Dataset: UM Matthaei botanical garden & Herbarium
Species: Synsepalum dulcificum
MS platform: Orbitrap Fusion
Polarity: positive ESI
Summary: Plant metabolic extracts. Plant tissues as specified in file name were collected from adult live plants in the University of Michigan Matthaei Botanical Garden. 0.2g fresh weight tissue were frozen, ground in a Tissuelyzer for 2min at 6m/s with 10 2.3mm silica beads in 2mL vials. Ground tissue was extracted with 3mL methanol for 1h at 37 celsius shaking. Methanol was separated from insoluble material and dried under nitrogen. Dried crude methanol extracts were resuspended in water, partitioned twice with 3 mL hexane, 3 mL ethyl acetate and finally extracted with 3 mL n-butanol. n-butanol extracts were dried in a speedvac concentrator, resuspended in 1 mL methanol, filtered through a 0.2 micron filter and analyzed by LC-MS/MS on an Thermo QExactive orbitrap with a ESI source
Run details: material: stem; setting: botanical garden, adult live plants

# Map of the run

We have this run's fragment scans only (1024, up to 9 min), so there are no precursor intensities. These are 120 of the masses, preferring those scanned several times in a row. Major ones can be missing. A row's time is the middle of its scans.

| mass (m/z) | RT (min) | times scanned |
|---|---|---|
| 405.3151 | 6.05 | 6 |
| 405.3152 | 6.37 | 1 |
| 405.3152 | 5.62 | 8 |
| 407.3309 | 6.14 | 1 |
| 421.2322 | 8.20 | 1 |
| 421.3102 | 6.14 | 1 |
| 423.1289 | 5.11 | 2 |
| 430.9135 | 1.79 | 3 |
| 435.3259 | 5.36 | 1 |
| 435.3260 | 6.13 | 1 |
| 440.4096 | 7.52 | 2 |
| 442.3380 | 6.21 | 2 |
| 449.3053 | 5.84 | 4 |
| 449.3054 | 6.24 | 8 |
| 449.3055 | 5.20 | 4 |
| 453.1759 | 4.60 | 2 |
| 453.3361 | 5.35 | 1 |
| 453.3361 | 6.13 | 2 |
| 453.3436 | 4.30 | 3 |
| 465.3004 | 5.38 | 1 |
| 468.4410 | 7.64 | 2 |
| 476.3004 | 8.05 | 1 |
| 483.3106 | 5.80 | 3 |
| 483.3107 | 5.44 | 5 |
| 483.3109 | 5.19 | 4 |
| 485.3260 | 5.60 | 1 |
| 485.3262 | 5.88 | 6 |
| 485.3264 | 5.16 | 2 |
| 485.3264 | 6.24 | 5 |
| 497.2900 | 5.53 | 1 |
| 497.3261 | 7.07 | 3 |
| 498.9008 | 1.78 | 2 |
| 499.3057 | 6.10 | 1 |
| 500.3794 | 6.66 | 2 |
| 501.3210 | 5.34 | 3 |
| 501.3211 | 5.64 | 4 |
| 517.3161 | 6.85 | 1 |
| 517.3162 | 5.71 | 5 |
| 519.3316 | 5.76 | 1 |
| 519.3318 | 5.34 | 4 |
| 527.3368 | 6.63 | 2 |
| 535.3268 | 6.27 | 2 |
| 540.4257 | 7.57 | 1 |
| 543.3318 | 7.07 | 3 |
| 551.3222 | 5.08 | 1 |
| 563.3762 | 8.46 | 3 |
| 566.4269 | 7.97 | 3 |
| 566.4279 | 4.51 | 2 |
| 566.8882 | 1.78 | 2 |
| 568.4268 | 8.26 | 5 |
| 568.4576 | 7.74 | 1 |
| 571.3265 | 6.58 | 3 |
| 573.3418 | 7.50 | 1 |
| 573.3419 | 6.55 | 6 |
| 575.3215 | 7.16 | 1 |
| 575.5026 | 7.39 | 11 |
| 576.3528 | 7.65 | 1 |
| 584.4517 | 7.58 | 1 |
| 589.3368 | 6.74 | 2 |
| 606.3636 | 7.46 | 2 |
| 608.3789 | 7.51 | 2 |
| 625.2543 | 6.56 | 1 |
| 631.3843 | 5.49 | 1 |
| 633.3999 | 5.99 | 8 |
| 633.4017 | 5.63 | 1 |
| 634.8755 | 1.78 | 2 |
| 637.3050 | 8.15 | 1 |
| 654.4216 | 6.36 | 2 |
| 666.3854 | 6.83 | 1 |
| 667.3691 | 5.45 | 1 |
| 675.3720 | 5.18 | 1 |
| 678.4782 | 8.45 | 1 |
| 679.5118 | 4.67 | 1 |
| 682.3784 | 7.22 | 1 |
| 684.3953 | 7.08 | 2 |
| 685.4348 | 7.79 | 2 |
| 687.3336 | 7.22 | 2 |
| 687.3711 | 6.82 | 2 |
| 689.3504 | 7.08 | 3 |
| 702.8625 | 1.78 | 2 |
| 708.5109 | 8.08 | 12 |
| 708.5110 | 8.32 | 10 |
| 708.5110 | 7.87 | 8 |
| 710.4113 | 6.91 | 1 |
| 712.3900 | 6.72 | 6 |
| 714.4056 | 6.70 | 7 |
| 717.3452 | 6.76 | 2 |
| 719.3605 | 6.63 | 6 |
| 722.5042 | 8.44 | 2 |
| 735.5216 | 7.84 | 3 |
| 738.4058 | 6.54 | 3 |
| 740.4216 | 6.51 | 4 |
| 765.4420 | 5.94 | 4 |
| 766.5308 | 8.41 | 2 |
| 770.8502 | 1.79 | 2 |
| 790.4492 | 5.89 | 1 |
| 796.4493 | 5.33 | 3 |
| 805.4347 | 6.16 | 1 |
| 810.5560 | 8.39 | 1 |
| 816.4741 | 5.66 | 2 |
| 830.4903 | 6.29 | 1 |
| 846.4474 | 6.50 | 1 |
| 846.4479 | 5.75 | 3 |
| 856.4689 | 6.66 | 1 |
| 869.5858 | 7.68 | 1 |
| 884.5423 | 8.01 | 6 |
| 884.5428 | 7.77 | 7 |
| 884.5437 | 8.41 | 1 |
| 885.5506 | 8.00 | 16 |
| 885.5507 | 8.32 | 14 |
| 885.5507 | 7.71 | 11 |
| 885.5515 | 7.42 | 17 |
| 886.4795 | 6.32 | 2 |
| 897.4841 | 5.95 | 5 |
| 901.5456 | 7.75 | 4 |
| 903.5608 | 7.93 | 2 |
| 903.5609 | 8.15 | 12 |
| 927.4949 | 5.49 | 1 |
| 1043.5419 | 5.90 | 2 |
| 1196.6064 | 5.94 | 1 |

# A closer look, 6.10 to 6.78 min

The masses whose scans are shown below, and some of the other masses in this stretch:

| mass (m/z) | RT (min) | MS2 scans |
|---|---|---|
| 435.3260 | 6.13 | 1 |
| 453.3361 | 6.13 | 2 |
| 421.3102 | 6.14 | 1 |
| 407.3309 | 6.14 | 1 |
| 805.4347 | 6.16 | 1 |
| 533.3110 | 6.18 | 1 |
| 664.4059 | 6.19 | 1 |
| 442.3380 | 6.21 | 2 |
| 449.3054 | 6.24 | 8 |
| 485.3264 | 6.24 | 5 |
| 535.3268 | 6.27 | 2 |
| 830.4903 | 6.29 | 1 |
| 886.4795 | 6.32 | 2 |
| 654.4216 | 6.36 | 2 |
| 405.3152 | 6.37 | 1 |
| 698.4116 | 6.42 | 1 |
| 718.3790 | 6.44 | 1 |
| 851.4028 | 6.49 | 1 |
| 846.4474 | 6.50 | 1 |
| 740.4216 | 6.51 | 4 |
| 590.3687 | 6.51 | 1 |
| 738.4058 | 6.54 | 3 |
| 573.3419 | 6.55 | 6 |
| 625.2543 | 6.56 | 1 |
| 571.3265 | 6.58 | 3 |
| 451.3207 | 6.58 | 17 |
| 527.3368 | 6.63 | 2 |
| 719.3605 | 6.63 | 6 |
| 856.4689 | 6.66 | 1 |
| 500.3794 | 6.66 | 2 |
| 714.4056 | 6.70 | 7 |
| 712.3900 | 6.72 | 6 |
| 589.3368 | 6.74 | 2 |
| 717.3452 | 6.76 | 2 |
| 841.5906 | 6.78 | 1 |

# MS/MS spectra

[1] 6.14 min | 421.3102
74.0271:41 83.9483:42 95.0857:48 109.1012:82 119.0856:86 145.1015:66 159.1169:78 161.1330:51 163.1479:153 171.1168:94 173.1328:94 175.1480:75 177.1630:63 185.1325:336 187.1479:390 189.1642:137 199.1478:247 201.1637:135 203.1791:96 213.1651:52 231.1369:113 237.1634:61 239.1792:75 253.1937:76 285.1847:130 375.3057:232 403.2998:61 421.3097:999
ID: The ion is C29H41O2+.
Peak formulas, by exact mass: 95.0857 C7H11+; 109.1012 C8H13+; 119.0856 C9H11+; 145.1015 C11H13+; 159.1169 C12H15+; 161.1330 C12H17+; 171.1168 C13H15+; 185.1325 C14H17+; 199.1478 C15H19+; 203.1791 C15H23+; 237.1634 C18H21+; 239.1792 C18H23+; 285.1847 C19H25O2+; 375.3057 C28H39+; 403.2998 C29H39O+; 421.3097 C29H41O2+ (precursor)

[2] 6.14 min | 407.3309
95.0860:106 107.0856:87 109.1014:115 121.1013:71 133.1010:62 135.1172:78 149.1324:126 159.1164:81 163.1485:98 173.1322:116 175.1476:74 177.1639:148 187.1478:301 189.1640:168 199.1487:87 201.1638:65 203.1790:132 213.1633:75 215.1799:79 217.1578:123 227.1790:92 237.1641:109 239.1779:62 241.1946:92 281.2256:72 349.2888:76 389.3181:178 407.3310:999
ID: The ion is C29H43O+.
Peak formulas, by exact mass: 95.0860 C7H11+; 107.0856 C8H11+; 109.1014 C8H13+; 121.1013 C9H13+; 133.1010 C10H13+; 135.1172 C10H15+; 149.1324 C11H17+; 159.1164 C12H15+; 199.1487 C15H19+; 203.1790 C15H23+; 213.1633 C16H21+; 215.1799 C16H23+; 217.1578 C15H21O+; 227.1790 C17H23+; 237.1641 C18H21+; 241.1946 C18H25+; 281.2256 C21H29+; 349.2888 C26H37+; 407.3310 C29H43O+ (precursor)

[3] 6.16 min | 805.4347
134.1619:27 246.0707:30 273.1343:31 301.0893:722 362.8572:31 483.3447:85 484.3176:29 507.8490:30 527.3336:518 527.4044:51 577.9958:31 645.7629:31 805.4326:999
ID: Ion C41H66NaO14+, likely [M+Na]+ of C41H66O14; structure open.
Ranked candidates for C41H66O14 [M+Na]+: Madlongiside D, CC1OC(OC2C(OC(=O)C34CCC(C)(C)CC3C3=CCC5C6(C)CC(O)C(O)C(C)(CO)C6C(O)CC5(C)C3(C)CC4)OCC(O)C2O)C(O)C(O)C1O (35%); not listed (65%)
Peak formulas, by exact mass: 273.1343 C13H21O6+; 301.0893 C11H18NaO8+; 483.3447 C29H48NaO4+; 527.3336 C30H48NaO6+; 805.4326 C41H66NaO14+ (precursor)

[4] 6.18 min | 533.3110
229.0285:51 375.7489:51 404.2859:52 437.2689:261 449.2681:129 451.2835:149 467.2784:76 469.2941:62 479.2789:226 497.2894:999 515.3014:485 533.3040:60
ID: The ion is C30H45O8+.
Peak formulas, by exact mass: 437.2689 C28H37O4+; 449.2681 C29H37O4+; 451.2835 C29H39O4+; 467.2784 C29H39O5+; 469.2941 C29H41O5+; 479.2789 C30H39O5+; 497.2894 C30H41O6+; 515.3014 C30H43O7+

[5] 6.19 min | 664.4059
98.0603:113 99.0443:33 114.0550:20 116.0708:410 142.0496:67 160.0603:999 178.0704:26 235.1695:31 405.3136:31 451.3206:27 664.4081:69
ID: Tentative composition C36H58NO10+. This ion alone may not settle the call.
Peak formulas, by exact mass: 98.0603 C5H8NO+; 116.0708 C5H10NO2+; 142.0496 C6H8NO3+; 160.0603 C6H10NO4+; 664.4081 C36H58NO10+ (precursor)

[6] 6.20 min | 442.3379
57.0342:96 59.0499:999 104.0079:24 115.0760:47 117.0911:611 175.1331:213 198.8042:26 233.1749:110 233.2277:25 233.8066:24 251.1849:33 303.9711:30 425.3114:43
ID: [M+NH4]+ of C21H44O8, probably PPG (7), CC(O)COC(C)COC(C)COC(C)COC(C)COC(C)COC(C)CO. Class: Organooxygen compounds.
Ranked candidates for C21H44O8 [M+NH4]+: PPG (7), CC(O)COC(C)COC(C)COC(C)COC(C)COC(C)COC(C)CO (86%); CC(O)COCC(C)OCC(C)OCC(C)OCC(C)OCC(C)OCC(C)O (3%); not listed (11%)
Peak formulas, by exact mass: 57.0342 C3H5O+; 59.0499 C3H7O+; 115.0760 C6H11O2+; 117.0911 C6H13O2+; 175.1331 C9H19O3+; 233.1749 C12H25O4+; 425.3114 C21H45O8+

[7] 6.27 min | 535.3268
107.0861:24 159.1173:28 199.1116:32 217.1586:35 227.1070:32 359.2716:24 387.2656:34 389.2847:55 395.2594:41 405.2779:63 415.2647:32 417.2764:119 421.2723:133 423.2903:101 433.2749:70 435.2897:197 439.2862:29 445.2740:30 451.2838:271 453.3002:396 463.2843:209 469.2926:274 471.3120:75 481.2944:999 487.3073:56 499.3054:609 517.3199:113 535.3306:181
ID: Ion C30H47O8+, likely [M+H]+ of C30H46O8; structure open.
Peak formulas, by exact mass: 389.2847 C28H37O+; 405.2779 C28H37O2+; 421.2723 C28H37O3+; 423.2903 C28H39O3+; 433.2749 C29H37O3+; 435.2897 C29H39O3+; 451.2838 C29H39O4+; 453.3002 C29H41O4+; 463.2843 C30H39O4+; 471.3120 C29H43O5+; 481.2944 C30H41O5+; 487.3073 C29H43O6+; 499.3054 C30H43O6+; 535.3306 C30H47O8+ (precursor)

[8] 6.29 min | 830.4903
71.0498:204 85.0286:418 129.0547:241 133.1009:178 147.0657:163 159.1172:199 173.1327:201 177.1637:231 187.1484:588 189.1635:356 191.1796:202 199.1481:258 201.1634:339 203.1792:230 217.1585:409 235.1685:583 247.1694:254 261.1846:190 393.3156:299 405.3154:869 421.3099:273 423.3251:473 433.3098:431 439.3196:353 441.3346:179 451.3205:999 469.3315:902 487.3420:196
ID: Likely 3-Glu-28-Glu-Bayogenin (NMR), CC1(C)CCC2(C(=O)OC3OC(CO)C(O)C(O)C3O)CCC3(C)C(=CCC4C5(C)CC(O)C(OC6OC(CO)C(O)C(O)C6O)C(C)(CO)C5CCC43C)C2C1 or a close isomer (C42H68O15, [M+NH4]+).
Peak formulas, by exact mass: 71.0498 C4H7O+; 85.0286 C4H5O2+; 129.0547 C6H9O3+; 133.1009 C10H13+; 147.0657 C6H11O4+; 159.1172 C12H15+; 191.1796 C14H23+; 199.1481 C15H19+; 203.1792 C15H23+; 217.1585 C15H21O+; 235.1685 C15H23O2+; 247.1694 C16H23O2+; 261.1846 C17H25O2+; 393.3156 C28H41O+; 405.3154 C29H41O+; 421.3099 C29H41O2+; 423.3251 C29H43O2+; 433.3098 C30H41O2+; 439.3196 C29H43O3+; 441.3346 C29H45O3+; 451.3205 C30H43O3+; 469.3315 C30H45O4+; 487.3420 C30H47O5+

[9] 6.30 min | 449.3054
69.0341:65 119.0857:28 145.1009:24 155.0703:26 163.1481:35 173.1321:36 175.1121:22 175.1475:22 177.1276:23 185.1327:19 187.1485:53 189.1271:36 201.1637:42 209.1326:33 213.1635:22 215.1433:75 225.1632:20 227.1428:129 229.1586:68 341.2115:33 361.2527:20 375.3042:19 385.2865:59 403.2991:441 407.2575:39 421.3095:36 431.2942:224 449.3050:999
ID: The ion is C30H41O3+.
Peak formulas, by exact mass: 69.0341 C4H5O+; 119.0857 C9H11+; 145.1009 C11H13+; 155.0703 C8H11O3+; 175.1121 C12H15O+; 177.1276 C12H17O+; 185.1327 C14H17+; 189.1271 C13H17O+; 209.1326 C16H17+; 213.1635 C16H21+; 215.1433 C15H19O+; 225.1632 C17H21+; 227.1428 C16H19O+; 229.1586 C16H21O+; 341.2115 C22H29O3+; 361.2527 C26H33O+; 375.3042 C28H39+; 403.2991 C29H39O+; 407.2575 C27H35O3+; 421.3095 C29H41O2+; 431.2942 C30H39O2+; 449.3050 C30H41O3+ (precursor)

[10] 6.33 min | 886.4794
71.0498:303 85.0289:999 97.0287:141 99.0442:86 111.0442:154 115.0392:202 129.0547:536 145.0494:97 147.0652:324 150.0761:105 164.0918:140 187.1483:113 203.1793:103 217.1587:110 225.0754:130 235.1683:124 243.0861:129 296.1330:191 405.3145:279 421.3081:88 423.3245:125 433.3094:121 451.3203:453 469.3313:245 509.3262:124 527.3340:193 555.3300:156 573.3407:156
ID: Ion C44H72NO17+, likely [M+NH4]+ of C44H68O17; structure open.
Peak formulas, by exact mass: 71.0498 C4H7O+; 85.0289 C4H5O2+; 97.0287 C5H5O2+; 99.0442 C5H7O2+; 111.0442 C6H7O2+; 115.0392 C5H7O3+; 129.0547 C6H9O3+; 145.0494 C6H9O4+; 147.0652 C6H11O4+; 150.0761 C5H12NO4+; 164.0918 C6H14NO4+; 203.1793 C15H23+; 217.1587 C15H21O+; 225.0754 C11H13O5+; 235.1683 C15H23O2+; 243.0861 C11H15O6+; 296.1330 C11H22NO8+; 405.3145 C29H41O+; 423.3245 C29H43O2+; 433.3094 C30H41O2+; 451.3203 C30H43O3+; 469.3313 C30H45O4+; 509.3262 C32H45O5+; 555.3300 C33H47O7+; 573.3407 C33H49O8+

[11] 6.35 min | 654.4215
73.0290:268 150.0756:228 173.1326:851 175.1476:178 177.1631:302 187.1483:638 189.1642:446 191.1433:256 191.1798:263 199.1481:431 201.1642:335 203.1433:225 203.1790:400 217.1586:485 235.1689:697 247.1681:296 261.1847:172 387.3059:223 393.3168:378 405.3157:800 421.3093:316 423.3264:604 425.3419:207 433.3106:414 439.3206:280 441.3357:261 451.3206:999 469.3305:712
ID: The ion is C35H60NO10+.
Peak formulas, by exact mass: 73.0290 C3H5O2+; 150.0756 C5H12NO4+; 191.1433 C13H19O+; 191.1798 C14H23+; 199.1481 C15H19+; 203.1433 C14H19O+; 203.1790 C15H23+; 217.1586 C15H21O+; 235.1689 C15H23O2+; 261.1847 C17H25O2+; 425.3419 C29H45O2+; 441.3357 C29H45O3+

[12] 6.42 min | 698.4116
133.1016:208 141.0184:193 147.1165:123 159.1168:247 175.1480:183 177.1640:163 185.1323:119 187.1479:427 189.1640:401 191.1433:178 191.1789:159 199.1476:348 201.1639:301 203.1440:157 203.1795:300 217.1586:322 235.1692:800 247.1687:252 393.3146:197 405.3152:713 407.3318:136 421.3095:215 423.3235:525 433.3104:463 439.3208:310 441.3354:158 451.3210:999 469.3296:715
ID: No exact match. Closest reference: 3-(Hexopyranosyloxy)-2,6,23-trihydroxyolean-12-en-28-oic acid, CC1(C)CCC2(C(=O)O)CCC3(C)C(=CCC4C5(C)CC(O)C(OC6OC(CO)C(O)C(O)C6O)C(C)(CO)C5C(O)CC43C)C2C1 ([M+NH4]+ 684.4317), shifted by +13.9793 (+O -H2). Formula C36H56O12, [M+NH4]+. The formula is firmer than the structure.
Peak formulas, by exact mass: 133.1016 C10H13+; 147.1165 C11H15+; 159.1168 C12H15+; 185.1323 C14H17+; 191.1433 C13H19O+; 191.1789 C14H23+; 199.1476 C15H19+; 203.1440 C14H19O+; 203.1795 C15H23+; 217.1586 C15H21O+; 235.1692 C15H23O2+; 247.1687 C16H23O2+; 393.3146 C28H41O+; 439.3208 C29H43O3+; 441.3354 C29H45O3+; 469.3296 C30H45O4+

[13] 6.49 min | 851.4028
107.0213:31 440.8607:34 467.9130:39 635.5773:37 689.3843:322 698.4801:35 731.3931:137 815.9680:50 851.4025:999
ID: Tentative composition C41H64NaO17+. This ion alone may not settle the call.

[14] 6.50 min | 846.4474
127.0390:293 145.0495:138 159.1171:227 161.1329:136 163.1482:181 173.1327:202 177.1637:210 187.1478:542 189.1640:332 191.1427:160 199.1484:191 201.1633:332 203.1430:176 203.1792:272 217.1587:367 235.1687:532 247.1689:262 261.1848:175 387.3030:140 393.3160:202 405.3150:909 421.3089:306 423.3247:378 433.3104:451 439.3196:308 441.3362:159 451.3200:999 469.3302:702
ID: Ion C41H68NO17+, likely [M+NH4]+ of C41H64O17; structure open.
Peak formulas, by exact mass: 127.0390 C6H7O3+; 145.0495 C6H9O4+; 159.1171 C12H15+; 161.1329 C12H17+; 191.1427 C13H19O+; 199.1484 C15H19+; 203.1430 C14H19O+; 203.1792 C15H23+; 217.1587 C15H21O+; 235.1687 C15H23O2+; 247.1689 C16H23O2+; 261.1848 C17H25O2+; 387.3030 C29H39+; 393.3160 C28H41O+; 405.3150 C29H41O+; 421.3089 C29H41O2+; 423.3247 C29H43O2+; 433.3104 C30H41O2+; 439.3196 C29H43O3+; 441.3362 C29H45O3+; 451.3200 C30H43O3+; 469.3302 C30H45O4+

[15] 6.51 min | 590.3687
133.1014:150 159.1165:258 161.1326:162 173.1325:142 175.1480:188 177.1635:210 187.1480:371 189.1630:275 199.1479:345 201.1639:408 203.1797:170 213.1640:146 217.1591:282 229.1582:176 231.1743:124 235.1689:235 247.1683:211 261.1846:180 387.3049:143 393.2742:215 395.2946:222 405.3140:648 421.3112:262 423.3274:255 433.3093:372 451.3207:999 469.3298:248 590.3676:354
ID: Tentative composition C33H52NO8+.
Peak formulas, by exact mass: 133.1014 C10H13+; 159.1165 C12H15+; 161.1326 C12H17+; 199.1479 C15H19+; 203.1797 C15H23+; 213.1640 C16H21+; 217.1591 C15H21O+; 229.1582 C16H21O+; 231.1743 C16H23O+; 235.1689 C15H23O2+; 247.1683 C16H23O2+; 261.1846 C17H25O2+; 395.2946 C27H39O2+; 405.3140 C29H41O+; 421.3112 C29H41O2+; 423.3274 C29H43O2+; 433.3093 C30H41O2+; 451.3207 C30H43O3+; 469.3298 C30H45O4+; 590.3676 C33H52NO8+ (precursor)

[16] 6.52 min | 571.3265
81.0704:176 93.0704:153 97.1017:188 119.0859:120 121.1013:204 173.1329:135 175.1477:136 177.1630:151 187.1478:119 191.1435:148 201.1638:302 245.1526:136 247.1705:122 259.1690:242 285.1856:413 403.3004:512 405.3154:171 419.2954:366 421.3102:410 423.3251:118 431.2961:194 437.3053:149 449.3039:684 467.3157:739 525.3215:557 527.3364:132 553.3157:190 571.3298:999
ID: The ion is C33H47O8+.
Peak formulas, by exact mass: 81.0704 C6H9+; 93.0704 C7H9+; 97.1017 C7H13+; 119.0859 C9H11+; 121.1013 C9H13+; 191.1435 C13H19O+; 245.1526 C16H21O2+; 247.1705 C16H23O2+; 259.1690 C17H23O2+; 285.1856 C19H25O2+; 403.3004 C29H39O+; 405.3154 C29H41O+; 419.2954 C29H39O2+; 421.3102 C29H41O2+; 423.3251 C29H43O2+; 431.2961 C30H39O2+; 437.3053 C29H41O3+; 449.3039 C30H41O3+; 467.3157 C30H43O4+; 525.3215 C32H45O6+; 527.3364 C32H47O6+; 553.3157 C33H45O7+; 571.3298 C33H47O8+ (precursor)

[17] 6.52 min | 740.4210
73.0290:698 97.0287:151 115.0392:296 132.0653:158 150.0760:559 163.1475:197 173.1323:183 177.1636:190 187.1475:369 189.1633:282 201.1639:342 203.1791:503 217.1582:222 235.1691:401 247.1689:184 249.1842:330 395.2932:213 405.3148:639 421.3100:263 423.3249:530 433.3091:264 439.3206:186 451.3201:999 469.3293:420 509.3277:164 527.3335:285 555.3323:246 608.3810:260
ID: The ion is C38H62NO13+.
Peak formulas, by exact mass: 73.0290 C3H5O2+; 97.0287 C5H5O2+; 115.0392 C5H7O3+; 150.0760 C5H12NO4+; 203.1791 C15H23+; 217.1582 C15H21O+; 235.1691 C15H23O2+; 247.1689 C16H23O2+; 249.1842 C16H25O2+; 395.2932 C27H39O2+; 405.3148 C29H41O+; 421.3100 C29H41O2+; 423.3249 C29H43O2+; 439.3206 C29H43O3+; 451.3201 C30H43O3+; 469.3293 C30H45O4+; 608.3810 C33H54NO9+

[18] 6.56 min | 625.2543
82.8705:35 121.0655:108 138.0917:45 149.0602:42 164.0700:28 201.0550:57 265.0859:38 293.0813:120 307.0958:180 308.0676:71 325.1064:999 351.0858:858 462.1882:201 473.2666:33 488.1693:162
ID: Level 3: C36H36N2O8 | [M+H]+ | Grossamide or its isomer or isomer | COc1cc(C2Oc3c(OC)cc(C=CC(=O)NCCc4ccc(O)cc4)cc3C2C(=O)NCCc2ccc(O)cc2)ccc1O.
Peak formulas, by exact mass: 121.0655 C8H9O+; 265.0859 C17H13O3+; 293.0813 C18H13O4+; 307.0958 C19H15O4+; 325.1064 C19H17O5+; 351.0858 C20H15O6+

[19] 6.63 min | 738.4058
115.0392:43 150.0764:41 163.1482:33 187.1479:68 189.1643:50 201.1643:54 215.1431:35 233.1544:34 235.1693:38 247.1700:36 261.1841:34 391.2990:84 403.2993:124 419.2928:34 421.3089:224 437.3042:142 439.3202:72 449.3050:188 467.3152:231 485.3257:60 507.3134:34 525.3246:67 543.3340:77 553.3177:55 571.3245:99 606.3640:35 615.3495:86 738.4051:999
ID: The ion is C38H60NO13+.
Peak formulas, by exact mass: 115.0392 C5H7O3+; 150.0764 C5H12NO4+; 215.1431 C15H19O+; 233.1544 C15H21O2+; 235.1693 C15H23O2+; 247.1700 C16H23O2+; 261.1841 C17H25O2+; 391.2990 C28H39O+; 403.2993 C29H39O+; 419.2928 C29H39O2+; 421.3089 C29H41O2+; 437.3042 C29H41O3+; 439.3202 C29H43O3+; 449.3050 C30H41O3+; 467.3152 C30H43O4+; 485.3257 C30H45O5+; 525.3246 C35H43NO3+•; 543.3340 C32H47O7+; 571.3245 C33H47O8+; 606.3640 C33H52NO9+; 738.4051 C38H60NO13+ (precursor)

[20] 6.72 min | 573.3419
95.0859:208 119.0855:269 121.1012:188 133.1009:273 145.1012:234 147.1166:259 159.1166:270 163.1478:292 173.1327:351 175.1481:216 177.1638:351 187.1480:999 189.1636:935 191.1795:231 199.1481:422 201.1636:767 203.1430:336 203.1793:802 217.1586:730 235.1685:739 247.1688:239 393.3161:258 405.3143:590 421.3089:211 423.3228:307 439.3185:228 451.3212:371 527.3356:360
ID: Ion C33H49O8+, likely [M+H]+ of C33H48O8; structure open.
Peak formulas, by exact mass: 95.0859 C7H11+; 119.0855 C9H11+; 121.1012 C9H13+; 133.1009 C10H13+; 145.1012 C11H13+; 147.1166 C11H15+; 159.1166 C12H15+; 191.1795 C14H23+; 199.1481 C15H19+; 203.1430 C14H19O+; 203.1793 C15H23+; 217.1586 C15H21O+; 235.1685 C15H23O2+; 247.1688 C16H23O2+; 393.3161 C28H41O+; 405.3143 C29H41O+; 421.3089 C29H41O2+; 451.3212 C30H43O3+; 527.3356 C32H47O6+

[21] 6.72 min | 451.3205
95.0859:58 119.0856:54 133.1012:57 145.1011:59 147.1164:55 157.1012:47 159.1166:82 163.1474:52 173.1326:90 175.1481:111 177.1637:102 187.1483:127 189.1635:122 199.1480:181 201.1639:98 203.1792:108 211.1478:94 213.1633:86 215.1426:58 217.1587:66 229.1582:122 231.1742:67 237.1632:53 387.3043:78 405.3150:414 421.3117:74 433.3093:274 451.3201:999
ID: Level 3: C30H42O3 | [M+H]+ | Dysolenticin B or isomer | CC(C)=CC1C=C(C2CCC3(C)C4=CCC5C(C)(C)C(=O)CCC5(C)C4CCC23C)C(=O)O1.
Peak formulas, by exact mass: 119.0856 C9H11+; 133.1012 C10H13+; 145.1011 C11H13+; 147.1164 C11H15+; 157.1012 C12H13+; 159.1166 C12H15+; 199.1480 C15H19+; 203.1792 C15H23+; 211.1478 C16H19+; 213.1633 C16H21+; 217.1587 C15H21O+; 229.1582 C16H21O+; 231.1742 C16H23O+; 237.1632 C18H21+; 387.3043 C29H39+; 405.3150 C29H41O+; 433.3093 C30H41O2+; 451.3201 C30H43O3+ (precursor)

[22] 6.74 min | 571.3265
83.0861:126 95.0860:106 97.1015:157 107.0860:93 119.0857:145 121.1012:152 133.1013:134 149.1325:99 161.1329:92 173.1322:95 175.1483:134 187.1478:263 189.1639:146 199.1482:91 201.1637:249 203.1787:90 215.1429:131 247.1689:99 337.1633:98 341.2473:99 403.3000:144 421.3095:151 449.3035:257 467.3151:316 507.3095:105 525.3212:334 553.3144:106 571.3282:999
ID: The ion is C33H47O8+.
Peak formulas, by exact mass: 83.0861 C6H11+; 95.0860 C7H11+; 97.1015 C7H13+; 107.0860 C8H11+; 119.0857 C9H11+; 121.1012 C9H13+; 133.1013 C10H13+; 149.1325 C11H17+; 161.1329 C12H17+; 199.1482 C15H19+; 203.1787 C15H23+; 215.1429 C15H19O+; 247.1689 C16H23O2+; 337.1633 C18H25O6+; 341.2473 C23H33O2+; 403.3000 C29H39O+; 421.3095 C29H41O2+; 449.3035 C30H41O3+; 467.3151 C30H43O4+; 507.3095 C32H43O5+; 525.3212 C32H45O6+; 553.3144 C33H45O7+; 571.3282 C33H47O8+ (precursor)

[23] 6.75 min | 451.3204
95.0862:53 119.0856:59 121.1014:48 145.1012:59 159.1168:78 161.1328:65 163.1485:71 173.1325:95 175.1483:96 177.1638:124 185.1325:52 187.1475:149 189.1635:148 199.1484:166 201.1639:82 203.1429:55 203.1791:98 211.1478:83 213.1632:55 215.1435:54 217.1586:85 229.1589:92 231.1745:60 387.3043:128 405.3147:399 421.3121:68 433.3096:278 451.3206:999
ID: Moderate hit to Dysolenticin B, CC(C)=CC1C=C(C2CCC3(C)C4=CCC5C(C)(C)C(=O)CCC5(C)C4CCC23C)C(=O)O1; C30H42O3 as [M+H]+. The formula is firmer than the structure.
Peak formulas, by exact mass: 119.0856 C9H11+; 121.1014 C9H13+; 145.1012 C11H13+; 159.1168 C12H15+; 161.1328 C12H17+; 185.1325 C14H17+; 199.1484 C15H19+; 203.1791 C15H23+; 211.1478 C16H19+; 213.1632 C16H21+; 217.1586 C15H21O+; 229.1589 C16H21O+; 231.1745 C16H23O+; 387.3043 C29H39+; 405.3147 C29H41O+; 433.3096 C30H41O2+; 451.3206 C30H43O3+ (precursor)

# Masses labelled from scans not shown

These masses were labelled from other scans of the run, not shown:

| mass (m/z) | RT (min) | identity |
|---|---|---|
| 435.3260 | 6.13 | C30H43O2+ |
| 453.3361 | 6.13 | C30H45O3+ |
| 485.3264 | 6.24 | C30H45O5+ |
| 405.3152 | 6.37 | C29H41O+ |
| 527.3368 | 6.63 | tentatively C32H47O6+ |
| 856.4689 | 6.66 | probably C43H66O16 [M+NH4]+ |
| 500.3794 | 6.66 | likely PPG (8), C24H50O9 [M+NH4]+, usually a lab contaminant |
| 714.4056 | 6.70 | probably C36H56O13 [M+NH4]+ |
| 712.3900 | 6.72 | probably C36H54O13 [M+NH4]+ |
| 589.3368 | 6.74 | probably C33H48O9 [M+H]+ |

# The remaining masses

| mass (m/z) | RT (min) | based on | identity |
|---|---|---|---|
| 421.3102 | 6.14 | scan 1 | C29H41O2+ |
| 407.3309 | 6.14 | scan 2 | C29H43O+ |
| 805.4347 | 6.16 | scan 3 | probably C41H66O14 [M+Na]+ |
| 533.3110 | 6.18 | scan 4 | C30H45O8+ |
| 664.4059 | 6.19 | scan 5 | tentatively C36H58NO10+ |
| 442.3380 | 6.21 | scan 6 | likely PPG (7), C21H44O8 [M+NH4]+, usually a lab contaminant |
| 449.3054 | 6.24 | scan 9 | C30H41O3+ |
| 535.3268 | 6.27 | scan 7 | probably C30H46O8 [M+H]+ |
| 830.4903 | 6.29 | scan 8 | likely 3-Glu-28-Glu-Bayogenin (NMR) or an isomer, C42H68O15 [M+NH4]+ |
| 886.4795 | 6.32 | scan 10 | probably C44H68O17 [M+NH4]+ |
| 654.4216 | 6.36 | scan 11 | C35H60NO10+ |
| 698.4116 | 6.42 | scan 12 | probably C36H56O12 [M+NH4]+ |
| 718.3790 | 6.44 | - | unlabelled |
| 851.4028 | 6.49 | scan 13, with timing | probably [M+Na]+ of the molecule that gives 846.4474 (C41H64O17) |
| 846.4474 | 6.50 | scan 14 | probably C41H64O17 [M+NH4]+ |
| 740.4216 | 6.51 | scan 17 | C38H62NO13+ |
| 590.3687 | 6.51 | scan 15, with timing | probably [M+NH4]+ of the molecule that gives 573.3419 (C33H48O8) |
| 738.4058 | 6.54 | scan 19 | C38H60NO13+ |
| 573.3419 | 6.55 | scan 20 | probably C33H48O8 [M+H]+ |
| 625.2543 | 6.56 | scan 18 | tentatively Grossamide or its isomer, C36H36N2O8 [M+H]+ |
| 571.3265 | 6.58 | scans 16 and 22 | C33H47O8+ |
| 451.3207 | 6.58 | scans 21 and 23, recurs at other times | tentatively Dysolenticin B or an isomer, C30H42O3 [M+H]+ (perhaps background, or a peak's tail) |
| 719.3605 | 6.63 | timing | probably [M+Na]+ of the molecule that gives 714.4056 (C36H56O13) |
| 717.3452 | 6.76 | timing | probably [M+Na]+ of the molecule that gives 712.3900 (C36H54O13) |
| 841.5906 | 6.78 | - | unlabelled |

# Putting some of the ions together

- At 6.50 min, 2 masses probably come from one molecule, C41H64O17: 846.4474 [M+NH4]+ and 851.4028 [M+Na]+.
- At 6.55 min, 2 masses probably come from one molecule, C33H48O8: 573.3419 [M+H]+ and 590.3687 [M+NH4]+.
- At 6.70 min, 2 masses probably come from one molecule, C36H56O13: 714.4056 [M+NH4]+ and 719.3605 [M+Na]+.
- At 6.72 min, 2 masses probably come from one molecule, C36H54O13: 712.3900 [M+NH4]+ and 717.3452 [M+Na]+.